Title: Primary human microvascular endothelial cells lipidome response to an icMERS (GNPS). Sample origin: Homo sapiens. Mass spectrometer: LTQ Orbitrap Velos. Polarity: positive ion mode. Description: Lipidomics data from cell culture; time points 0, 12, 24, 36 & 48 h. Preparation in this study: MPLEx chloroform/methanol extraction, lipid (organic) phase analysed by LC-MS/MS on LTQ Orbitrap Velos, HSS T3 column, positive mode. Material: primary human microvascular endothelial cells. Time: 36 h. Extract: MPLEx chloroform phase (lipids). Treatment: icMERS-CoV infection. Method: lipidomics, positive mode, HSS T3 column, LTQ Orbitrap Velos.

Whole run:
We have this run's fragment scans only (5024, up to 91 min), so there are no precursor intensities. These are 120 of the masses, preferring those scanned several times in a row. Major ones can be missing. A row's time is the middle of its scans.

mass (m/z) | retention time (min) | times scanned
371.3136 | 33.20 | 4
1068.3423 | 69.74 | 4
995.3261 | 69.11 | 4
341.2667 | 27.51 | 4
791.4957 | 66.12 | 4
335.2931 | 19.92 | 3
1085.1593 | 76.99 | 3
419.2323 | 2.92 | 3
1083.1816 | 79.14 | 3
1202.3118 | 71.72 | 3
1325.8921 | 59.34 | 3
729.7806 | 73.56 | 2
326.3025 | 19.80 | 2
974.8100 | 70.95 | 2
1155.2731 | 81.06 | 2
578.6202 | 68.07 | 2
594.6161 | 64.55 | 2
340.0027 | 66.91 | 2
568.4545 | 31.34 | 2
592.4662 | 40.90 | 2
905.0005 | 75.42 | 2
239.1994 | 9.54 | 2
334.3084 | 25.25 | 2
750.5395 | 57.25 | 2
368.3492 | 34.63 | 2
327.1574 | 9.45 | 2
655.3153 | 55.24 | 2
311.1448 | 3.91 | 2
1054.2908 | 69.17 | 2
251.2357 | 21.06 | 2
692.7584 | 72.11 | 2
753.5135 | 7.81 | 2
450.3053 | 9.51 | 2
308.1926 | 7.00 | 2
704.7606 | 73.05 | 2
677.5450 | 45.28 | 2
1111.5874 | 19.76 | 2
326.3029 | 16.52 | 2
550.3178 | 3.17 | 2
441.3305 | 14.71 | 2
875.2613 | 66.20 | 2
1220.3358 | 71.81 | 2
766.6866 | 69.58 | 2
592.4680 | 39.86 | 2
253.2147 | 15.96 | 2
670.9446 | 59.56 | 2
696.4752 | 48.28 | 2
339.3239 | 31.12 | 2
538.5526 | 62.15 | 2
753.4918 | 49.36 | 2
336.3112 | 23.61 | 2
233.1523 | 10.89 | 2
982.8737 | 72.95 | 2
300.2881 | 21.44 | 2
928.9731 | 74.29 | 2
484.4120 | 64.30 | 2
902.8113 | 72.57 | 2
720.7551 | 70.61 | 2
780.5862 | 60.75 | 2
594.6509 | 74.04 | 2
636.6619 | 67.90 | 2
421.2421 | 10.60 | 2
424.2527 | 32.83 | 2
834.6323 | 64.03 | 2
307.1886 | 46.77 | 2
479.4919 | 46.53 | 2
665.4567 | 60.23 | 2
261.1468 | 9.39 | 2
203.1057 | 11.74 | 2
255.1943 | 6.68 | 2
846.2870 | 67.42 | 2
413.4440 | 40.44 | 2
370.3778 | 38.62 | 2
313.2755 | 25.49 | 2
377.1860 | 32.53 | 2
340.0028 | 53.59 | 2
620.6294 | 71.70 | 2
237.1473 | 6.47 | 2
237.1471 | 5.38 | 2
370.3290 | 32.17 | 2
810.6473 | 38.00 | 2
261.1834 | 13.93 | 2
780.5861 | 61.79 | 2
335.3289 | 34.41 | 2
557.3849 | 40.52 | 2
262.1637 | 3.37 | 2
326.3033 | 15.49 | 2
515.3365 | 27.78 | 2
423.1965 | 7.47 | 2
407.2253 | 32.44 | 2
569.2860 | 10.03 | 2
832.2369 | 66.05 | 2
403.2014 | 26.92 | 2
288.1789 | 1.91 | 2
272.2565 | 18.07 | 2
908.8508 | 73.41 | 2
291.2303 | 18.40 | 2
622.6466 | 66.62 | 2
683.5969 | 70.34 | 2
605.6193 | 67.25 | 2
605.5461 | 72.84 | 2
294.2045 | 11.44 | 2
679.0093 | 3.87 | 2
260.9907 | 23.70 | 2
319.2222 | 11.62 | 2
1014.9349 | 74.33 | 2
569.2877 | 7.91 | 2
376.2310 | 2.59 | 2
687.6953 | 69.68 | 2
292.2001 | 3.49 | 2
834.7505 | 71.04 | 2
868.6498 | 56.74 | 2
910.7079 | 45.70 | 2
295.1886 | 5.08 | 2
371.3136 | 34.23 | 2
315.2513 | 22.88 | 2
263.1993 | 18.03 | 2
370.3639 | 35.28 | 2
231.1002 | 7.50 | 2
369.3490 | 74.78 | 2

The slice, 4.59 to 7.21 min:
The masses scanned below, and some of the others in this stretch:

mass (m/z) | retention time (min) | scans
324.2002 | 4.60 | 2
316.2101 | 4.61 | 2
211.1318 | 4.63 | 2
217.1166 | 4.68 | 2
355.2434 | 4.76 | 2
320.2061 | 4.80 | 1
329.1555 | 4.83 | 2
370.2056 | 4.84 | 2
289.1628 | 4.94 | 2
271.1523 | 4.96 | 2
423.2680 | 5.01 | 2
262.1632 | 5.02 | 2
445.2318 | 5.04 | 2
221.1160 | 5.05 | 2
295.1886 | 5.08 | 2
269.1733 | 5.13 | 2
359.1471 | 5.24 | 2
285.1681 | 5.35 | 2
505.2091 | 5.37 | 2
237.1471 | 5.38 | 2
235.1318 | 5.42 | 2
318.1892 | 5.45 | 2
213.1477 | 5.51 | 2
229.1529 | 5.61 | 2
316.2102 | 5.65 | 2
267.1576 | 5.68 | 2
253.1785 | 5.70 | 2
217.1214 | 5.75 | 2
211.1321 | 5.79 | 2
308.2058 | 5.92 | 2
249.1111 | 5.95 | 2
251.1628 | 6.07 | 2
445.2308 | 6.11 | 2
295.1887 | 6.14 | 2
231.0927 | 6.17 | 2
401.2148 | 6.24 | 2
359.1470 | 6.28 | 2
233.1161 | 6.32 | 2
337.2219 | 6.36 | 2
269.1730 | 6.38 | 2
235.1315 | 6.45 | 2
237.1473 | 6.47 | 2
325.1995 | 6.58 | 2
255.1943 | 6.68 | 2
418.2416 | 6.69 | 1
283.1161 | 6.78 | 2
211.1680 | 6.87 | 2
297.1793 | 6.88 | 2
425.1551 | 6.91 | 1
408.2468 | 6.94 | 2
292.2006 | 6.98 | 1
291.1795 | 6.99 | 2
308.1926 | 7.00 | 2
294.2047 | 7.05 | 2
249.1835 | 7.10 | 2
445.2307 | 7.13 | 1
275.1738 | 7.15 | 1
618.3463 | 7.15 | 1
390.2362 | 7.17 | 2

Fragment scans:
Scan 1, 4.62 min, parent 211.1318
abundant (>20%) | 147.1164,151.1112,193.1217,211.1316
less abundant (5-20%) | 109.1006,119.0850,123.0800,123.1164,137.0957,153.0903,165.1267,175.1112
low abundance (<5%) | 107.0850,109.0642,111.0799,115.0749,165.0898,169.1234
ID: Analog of Methyl jasmonate (CCC=CCC1C(=O)CCC1CC(=O)OC); mass difference -14.0157, -CH2. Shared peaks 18, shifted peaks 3. Formula C12H18O3, [M+H]+. The formula is firmer than the structure.
Assigned peaks: 107.0850 C8H11+; 109.0642 C7H9O+; 109.1006 C8H13+; 111.0799 C7H11O+; 119.0850 C9H11+ loss of C3H8O3; 123.0800 C8H11O+ loss of C4H8O2; 123.1164 C9H15+ loss of C3H4O3; 137.0957 C9H13O+ loss of C3H6O2; 147.1164 C11H15+ loss of CH2O2 + H2O; 151.1112 C10H15O+ loss of C2H4O2; 165.0898 C10H13O2+ loss of C2H6O; 165.1267 C11H17O+ loss of CH2O2; 175.1112 C12H15O+ loss of 2 H2O; 193.1217 C12H17O2+ loss of H2O; 211.1316 C12H19O3+ precursor

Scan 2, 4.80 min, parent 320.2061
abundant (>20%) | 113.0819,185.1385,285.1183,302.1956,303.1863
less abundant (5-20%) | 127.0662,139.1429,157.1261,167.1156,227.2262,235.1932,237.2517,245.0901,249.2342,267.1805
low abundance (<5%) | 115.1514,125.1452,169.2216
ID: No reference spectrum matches. Formula: undetermined. Precursor loses H2O to 302.1956. Fragments with one fitting formula: 113.0819 C4H9N4+.

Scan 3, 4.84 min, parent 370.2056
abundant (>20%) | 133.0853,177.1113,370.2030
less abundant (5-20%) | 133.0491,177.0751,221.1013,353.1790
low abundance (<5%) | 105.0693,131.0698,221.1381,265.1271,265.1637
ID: Best formula C15H28O9 as [M+NH4]+; not identified further.
Assigned peaks: 133.0491 C5H9O4+; 133.0853 C6H13O3+; 177.0751 C7H13O5+; 177.1113 C8H17O4+; 221.1013 C9H17O6+; 265.1271 C11H21O7+; 265.1637 C12H25O6+; 353.1790 C15H29O9+ loss of NH3; 370.2030 C15H32NO9+ precursor

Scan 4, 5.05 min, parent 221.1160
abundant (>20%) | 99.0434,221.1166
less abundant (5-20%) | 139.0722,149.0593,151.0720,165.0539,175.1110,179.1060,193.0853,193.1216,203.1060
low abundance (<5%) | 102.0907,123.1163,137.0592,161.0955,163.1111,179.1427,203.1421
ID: Composition C13H17O3+; not identified further. (p = 1.00).
Assigned peaks: 99.0434 C5H7O2+; 123.1163 C9H15+ loss of C4H2O3; 137.0592 C8H9O2+ loss of C5H8O; 149.0593 C9H9O2+ loss of C4H8O; 161.0955 C11H13O+ loss of C2H4O2; 163.1111 C11H15O+ loss of C2H2O2; 165.0539 C9H9O3+ loss of C4H8; 175.1110 C12H15O+ loss of CH2O2; 179.1060 C11H15O2+ loss of C2H2O; 193.0853 C11H13O3+ loss of C2H4; 193.1216 C12H17O2+ loss of CO; 203.1060 C13H15O2+ loss of H2O; 221.1166 C13H17O3+ precursor

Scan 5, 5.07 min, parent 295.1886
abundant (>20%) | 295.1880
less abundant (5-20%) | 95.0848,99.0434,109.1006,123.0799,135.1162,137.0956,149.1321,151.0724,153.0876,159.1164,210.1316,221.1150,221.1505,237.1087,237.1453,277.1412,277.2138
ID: Composition C17H27O4+; not identified further. (p = 0.99).
Assigned peaks: 95.0848 C7H11+; 99.0434 C5H7O2+; 109.1006 C8H13+; 123.0799 C8H11O+; 135.1162 C10H15+; 137.0956 C9H13O+; 149.1321 C11H17+; 159.1164 C12H15+; 295.1880 C17H27O4+ precursor

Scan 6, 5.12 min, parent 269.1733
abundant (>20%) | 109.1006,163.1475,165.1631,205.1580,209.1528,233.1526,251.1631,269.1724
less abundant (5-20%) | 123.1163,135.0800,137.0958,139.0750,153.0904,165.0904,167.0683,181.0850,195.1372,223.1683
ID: Composition C15H25O4+; not identified further. (p = 0.99).
Assigned peaks: 109.1006 C8H13+; 123.1163 C9H15+; 135.0800 C9H11O+; 137.0958 C9H13O+; 139.0750 C8H11O2+; 153.0904 C9H13O2+; 163.1475 C12H19+; 165.0904 C10H13O2+; 165.1631 C12H21+; 181.0850 C10H13O3+ loss of C5H12O; 195.1372 C12H19O2+ loss of C3H6O2; 205.1580 C14H21O+ loss of CH2O2 + H2O; 209.1528 C13H21O2+ loss of C2H4O2; 223.1683 C14H23O2+ loss of CH2O2; 233.1526 C15H21O2+ loss of 2 H2O; 251.1631 C15H23O3+ loss of H2O; 269.1724 C15H25O4+ precursor

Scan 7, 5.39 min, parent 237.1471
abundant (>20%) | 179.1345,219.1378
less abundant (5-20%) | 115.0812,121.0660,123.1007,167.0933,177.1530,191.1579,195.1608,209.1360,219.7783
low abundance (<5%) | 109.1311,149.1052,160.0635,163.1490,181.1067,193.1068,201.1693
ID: Composition C14H21O3+; not identified further. (p = 0.92).
Assigned peaks: 219.1378 C14H19O2+ loss of H2O

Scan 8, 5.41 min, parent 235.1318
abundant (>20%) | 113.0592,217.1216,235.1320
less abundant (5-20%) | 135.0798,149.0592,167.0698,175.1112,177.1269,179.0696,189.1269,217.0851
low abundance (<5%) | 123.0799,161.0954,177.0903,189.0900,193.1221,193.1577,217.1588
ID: Composition C14H19O3+; not identified further. (p = 1.00).
Assigned peaks: 113.0592 C6H9O2+; 123.0799 C8H11O+; 135.0798 C9H11O+; 149.0592 C9H9O2+ loss of C5H10O; 161.0954 C11H13O+ loss of C3H6O2; 167.0698 C9H11O3+ loss of C5H8; 175.1112 C12H15O+ loss of C2H4O2; 177.0903 C11H13O2+ loss of C3H6O; 177.1269 C12H17O+ loss of C2H2O2; 179.0696 C10H11O3+ loss of C4H8; 189.0900 C12H13O2+ loss of C2H6O; 189.1269 C13H17O+ loss of CH2O2; 193.1221 C12H17O2+ loss of C2H2O; 217.1216 C14H17O2+ loss of H2O; 235.1320 C14H19O3+ precursor

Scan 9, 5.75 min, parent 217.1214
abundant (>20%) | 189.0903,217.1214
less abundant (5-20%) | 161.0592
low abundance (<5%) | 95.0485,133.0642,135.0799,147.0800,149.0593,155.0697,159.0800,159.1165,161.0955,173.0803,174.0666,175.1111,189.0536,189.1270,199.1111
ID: Composition C14H17O2+; not identified further. (p = 0.99).
Assigned peaks: 95.0485 C6H7O+; 133.0642 C9H9O+ loss of C5H8O; 135.0799 C9H11O+ loss of C5H6O; 147.0800 C10H11O+ loss of C4H6O; 149.0593 C9H9O2+ loss of C5H8; 159.0800 C11H11O+ loss of C3H6O; 159.1165 C12H15+ loss of C2H2O2; 161.0592 C10H9O2+ loss of C4H8; 161.0955 C11H13O+ loss of C3H4O; 175.1111 C12H15O+ loss of C2H2O; 189.0903 C12H13O2+ loss of C2H4; 189.1270 C13H17O+ loss of CO; 199.1111 C14H15O+ loss of H2O; 217.1214 C14H17O2+ precursor

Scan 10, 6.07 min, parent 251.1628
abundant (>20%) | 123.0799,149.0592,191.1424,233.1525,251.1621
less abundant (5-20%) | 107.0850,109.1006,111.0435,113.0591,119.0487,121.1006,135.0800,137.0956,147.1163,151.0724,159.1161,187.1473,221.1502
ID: Composition C15H23O3+; not identified further. (p = 1.00).
Assigned peaks: 107.0850 C8H11+; 109.1006 C8H13+; 111.0435 C6H7O2+; 113.0591 C6H9O2+; 119.0487 C8H7O+; 121.1006 C9H13+; 123.0799 C8H11O+; 135.0800 C9H11O+; 137.0956 C9H13O+; 147.1163 C11H15+; 149.0592 C9H9O2+; 159.1161 C12H15+ loss of C3H8O3; 187.1473 C14H19+ loss of CH2O2 + H2O; 191.1424 C13H19O+ loss of C2H4O2; 233.1525 C15H21O2+ loss of H2O; 251.1621 C15H23O3+ precursor

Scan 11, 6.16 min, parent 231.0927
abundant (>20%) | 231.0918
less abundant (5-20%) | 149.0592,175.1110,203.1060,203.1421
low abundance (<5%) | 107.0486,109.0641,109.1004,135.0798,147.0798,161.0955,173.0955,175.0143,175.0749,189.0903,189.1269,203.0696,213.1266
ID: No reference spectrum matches. Formula: undetermined.

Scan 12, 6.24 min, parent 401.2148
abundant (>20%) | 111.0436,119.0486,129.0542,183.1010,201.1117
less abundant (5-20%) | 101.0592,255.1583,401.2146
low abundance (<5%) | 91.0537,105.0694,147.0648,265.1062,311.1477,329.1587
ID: Composition C20H33O8+; not identified further. (p = 1.00).
Assigned peaks: 101.0592 C5H9O2+; 111.0436 C6H7O2+; 119.0486 C8H7O+; 129.0542 C6H9O3+; 147.0648 C6H11O4+; 183.1010 C10H15O3+; 201.1117 C10H17O4+; 255.1583 C14H23O4+; 401.2146 C20H33O8+ precursor

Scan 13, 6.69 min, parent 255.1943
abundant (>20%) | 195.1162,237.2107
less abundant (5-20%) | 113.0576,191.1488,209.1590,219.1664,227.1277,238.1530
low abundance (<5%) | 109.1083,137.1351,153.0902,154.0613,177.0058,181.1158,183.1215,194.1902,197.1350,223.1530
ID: Composition C15H27O3+; not identified further. This scan alone may not settle the call. Much of the strong signal is not assigned to this ion.

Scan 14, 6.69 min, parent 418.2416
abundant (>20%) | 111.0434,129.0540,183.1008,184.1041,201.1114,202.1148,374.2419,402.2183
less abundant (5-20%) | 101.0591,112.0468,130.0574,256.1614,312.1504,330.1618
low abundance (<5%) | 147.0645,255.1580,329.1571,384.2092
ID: Composition C20H36NO8+; not identified further. Much of the strong signal is not assigned to this ion.

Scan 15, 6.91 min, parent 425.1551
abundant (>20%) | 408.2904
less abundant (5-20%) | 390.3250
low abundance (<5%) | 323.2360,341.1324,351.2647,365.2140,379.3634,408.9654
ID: Tentative composition C22H26NaO7+. This ion alone may not settle the call. Much of the strong signal is not assigned to this ion.

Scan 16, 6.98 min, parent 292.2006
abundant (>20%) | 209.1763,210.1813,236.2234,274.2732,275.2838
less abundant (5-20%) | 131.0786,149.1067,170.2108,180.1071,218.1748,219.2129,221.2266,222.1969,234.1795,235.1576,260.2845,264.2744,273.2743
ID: Composition C16H26N3O2+; not identified further. This scan alone may not settle the call.

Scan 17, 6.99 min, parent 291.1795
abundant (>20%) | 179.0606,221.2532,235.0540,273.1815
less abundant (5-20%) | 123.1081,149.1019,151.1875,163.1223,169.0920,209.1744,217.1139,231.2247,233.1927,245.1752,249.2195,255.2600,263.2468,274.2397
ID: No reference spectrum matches. Formula: undetermined. Precursor loses CH2O2 to 245.1752. Fragments with one fitting formula: 163.1223 C10H15N2+.

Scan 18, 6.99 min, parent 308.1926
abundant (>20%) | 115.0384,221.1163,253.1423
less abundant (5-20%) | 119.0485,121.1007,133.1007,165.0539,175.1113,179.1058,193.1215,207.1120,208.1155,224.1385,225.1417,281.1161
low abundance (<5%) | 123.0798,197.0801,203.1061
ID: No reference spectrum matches. Formula: undetermined. Fragments with one fitting formula: 121.1007 C9H13+, 115.0384 C5H7O3+.

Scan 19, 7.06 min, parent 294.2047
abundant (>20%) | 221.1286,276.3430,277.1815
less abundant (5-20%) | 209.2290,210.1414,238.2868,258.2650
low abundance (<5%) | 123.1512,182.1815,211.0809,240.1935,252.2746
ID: Tentative composition C17H28NO3+. This scan alone may not settle the call.

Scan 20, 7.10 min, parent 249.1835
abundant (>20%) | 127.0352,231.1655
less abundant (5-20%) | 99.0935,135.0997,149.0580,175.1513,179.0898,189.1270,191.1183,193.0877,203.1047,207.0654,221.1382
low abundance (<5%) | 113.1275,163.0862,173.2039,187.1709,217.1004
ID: Tentative composition C16H25O2+. This scan alone may not settle the call. Much of the strong signal is not assigned to this ion.

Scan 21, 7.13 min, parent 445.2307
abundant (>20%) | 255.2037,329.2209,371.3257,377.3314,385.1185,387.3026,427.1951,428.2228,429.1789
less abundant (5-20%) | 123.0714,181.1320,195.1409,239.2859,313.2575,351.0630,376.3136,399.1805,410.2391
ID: Tentative composition C24H33N2O6+.

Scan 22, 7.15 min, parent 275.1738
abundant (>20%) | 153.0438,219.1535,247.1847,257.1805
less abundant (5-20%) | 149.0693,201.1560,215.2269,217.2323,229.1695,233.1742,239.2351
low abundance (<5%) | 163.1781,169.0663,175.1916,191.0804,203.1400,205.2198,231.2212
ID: Tentative composition C16H23N2O2+. This scan alone may not settle the call.

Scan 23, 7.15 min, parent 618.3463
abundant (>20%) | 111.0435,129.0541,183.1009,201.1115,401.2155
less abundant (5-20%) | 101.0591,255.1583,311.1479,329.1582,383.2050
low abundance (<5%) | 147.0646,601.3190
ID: [M+NH4]+ of C30H48O12, probably (AA-BD)3 cyclic, O=C1CCCCC(=O)OCCCCOC(=O)CCCCC(=O)OCCCCOC(=O)CCCCC(=O)OCCCCO1. (p = 0.82).
Assigned peaks: 101.0591 C5H9O2+; 111.0435 C6H7O2+; 129.0541 C6H9O3+; 147.0646 C6H11O4+; 183.1009 C10H15O3+; 201.1115 C10H17O4+; 255.1583 C14H23O4+; 311.1479 C16H23O6+; 329.1582 C16H25O7+; 383.2050 C20H31O7+; 401.2155 C20H33O8+
Structure candidates for C30H48O12 [M+NH4]+, most likely first: (AA-BD)3 cyclic, O=C1CCCCC(=O)OCCCCOC(=O)CCCCC(=O)OCCCCOC(=O)CCCCC(=O)OCCCCO1: 0.82; not listed: 0.18

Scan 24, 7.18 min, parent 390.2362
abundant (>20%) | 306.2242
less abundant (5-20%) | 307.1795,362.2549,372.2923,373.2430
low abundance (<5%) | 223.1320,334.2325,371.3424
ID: Composition C21H32N3O4+; not identified further. This scan alone may not settle the call. Much of the strong signal is not assigned to this ion.

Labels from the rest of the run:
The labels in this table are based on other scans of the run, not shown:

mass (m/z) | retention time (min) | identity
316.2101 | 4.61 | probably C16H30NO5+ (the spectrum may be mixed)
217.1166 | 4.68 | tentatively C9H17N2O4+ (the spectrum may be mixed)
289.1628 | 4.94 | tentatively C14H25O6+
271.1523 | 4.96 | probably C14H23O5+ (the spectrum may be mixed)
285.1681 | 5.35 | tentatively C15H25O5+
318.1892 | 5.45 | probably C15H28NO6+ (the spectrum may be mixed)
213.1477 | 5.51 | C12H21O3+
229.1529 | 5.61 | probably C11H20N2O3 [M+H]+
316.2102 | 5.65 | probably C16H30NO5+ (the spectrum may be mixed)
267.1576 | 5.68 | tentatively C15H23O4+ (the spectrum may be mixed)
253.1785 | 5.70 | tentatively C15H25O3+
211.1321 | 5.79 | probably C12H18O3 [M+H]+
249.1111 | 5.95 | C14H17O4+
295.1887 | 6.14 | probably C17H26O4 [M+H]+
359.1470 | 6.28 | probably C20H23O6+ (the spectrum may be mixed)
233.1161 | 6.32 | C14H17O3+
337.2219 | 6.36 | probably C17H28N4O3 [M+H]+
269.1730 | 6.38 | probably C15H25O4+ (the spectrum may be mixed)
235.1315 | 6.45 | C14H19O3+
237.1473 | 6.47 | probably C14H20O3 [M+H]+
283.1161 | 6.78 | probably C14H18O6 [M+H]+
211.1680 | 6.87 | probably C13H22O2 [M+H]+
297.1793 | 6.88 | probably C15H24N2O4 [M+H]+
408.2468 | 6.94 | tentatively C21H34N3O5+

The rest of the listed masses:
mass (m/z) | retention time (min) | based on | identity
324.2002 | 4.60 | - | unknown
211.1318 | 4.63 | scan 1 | probably C12H18O3 [M+H]+
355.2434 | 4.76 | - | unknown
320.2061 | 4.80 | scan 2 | unknown
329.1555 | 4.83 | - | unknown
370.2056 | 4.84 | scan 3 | probably C15H28O9 [M+NH4]+
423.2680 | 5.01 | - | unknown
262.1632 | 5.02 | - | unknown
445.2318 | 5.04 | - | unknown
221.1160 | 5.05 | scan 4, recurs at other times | C13H17O3+ (perhaps background, or a peak's tail)
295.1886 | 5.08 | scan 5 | C17H27O4+
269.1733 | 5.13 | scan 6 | C15H25O4+
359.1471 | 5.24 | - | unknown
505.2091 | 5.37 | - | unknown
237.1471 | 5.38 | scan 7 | C14H21O3+
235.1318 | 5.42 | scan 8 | C14H19O3+
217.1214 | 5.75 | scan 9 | C14H17O2+
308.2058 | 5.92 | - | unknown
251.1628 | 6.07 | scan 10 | C15H23O3+
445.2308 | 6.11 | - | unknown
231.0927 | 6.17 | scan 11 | unknown
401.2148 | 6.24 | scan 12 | C20H33O8+
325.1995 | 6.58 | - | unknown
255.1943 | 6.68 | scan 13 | probably C15H27O3+ (the spectrum may be mixed)
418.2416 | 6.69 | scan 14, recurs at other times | probably C20H36NO8+ (the spectrum may be mixed) (perhaps background, or a peak's tail)
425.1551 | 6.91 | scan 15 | tentatively C22H26NaO7+ (the spectrum may be mixed)
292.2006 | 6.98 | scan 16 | probably C16H26N3O2+
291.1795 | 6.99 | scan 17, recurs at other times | unknown (perhaps background, or a peak's tail)
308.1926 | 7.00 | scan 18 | unknown
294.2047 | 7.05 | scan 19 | tentatively C17H28NO3+
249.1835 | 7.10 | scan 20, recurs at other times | tentatively C16H25O2+ (the spectrum may be mixed) (perhaps background, or a peak's tail)
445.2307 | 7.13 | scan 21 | tentatively C24H33N2O6+
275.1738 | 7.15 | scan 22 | tentatively C16H23N2O2+
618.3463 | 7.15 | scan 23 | likely (AA-BD)3 cyclic, C30H48O12 [M+NH4]+, usually a lab contaminant
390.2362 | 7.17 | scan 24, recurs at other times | probably C21H32N3O4+ (the spectrum may be mixed) (perhaps background, or a peak's tail)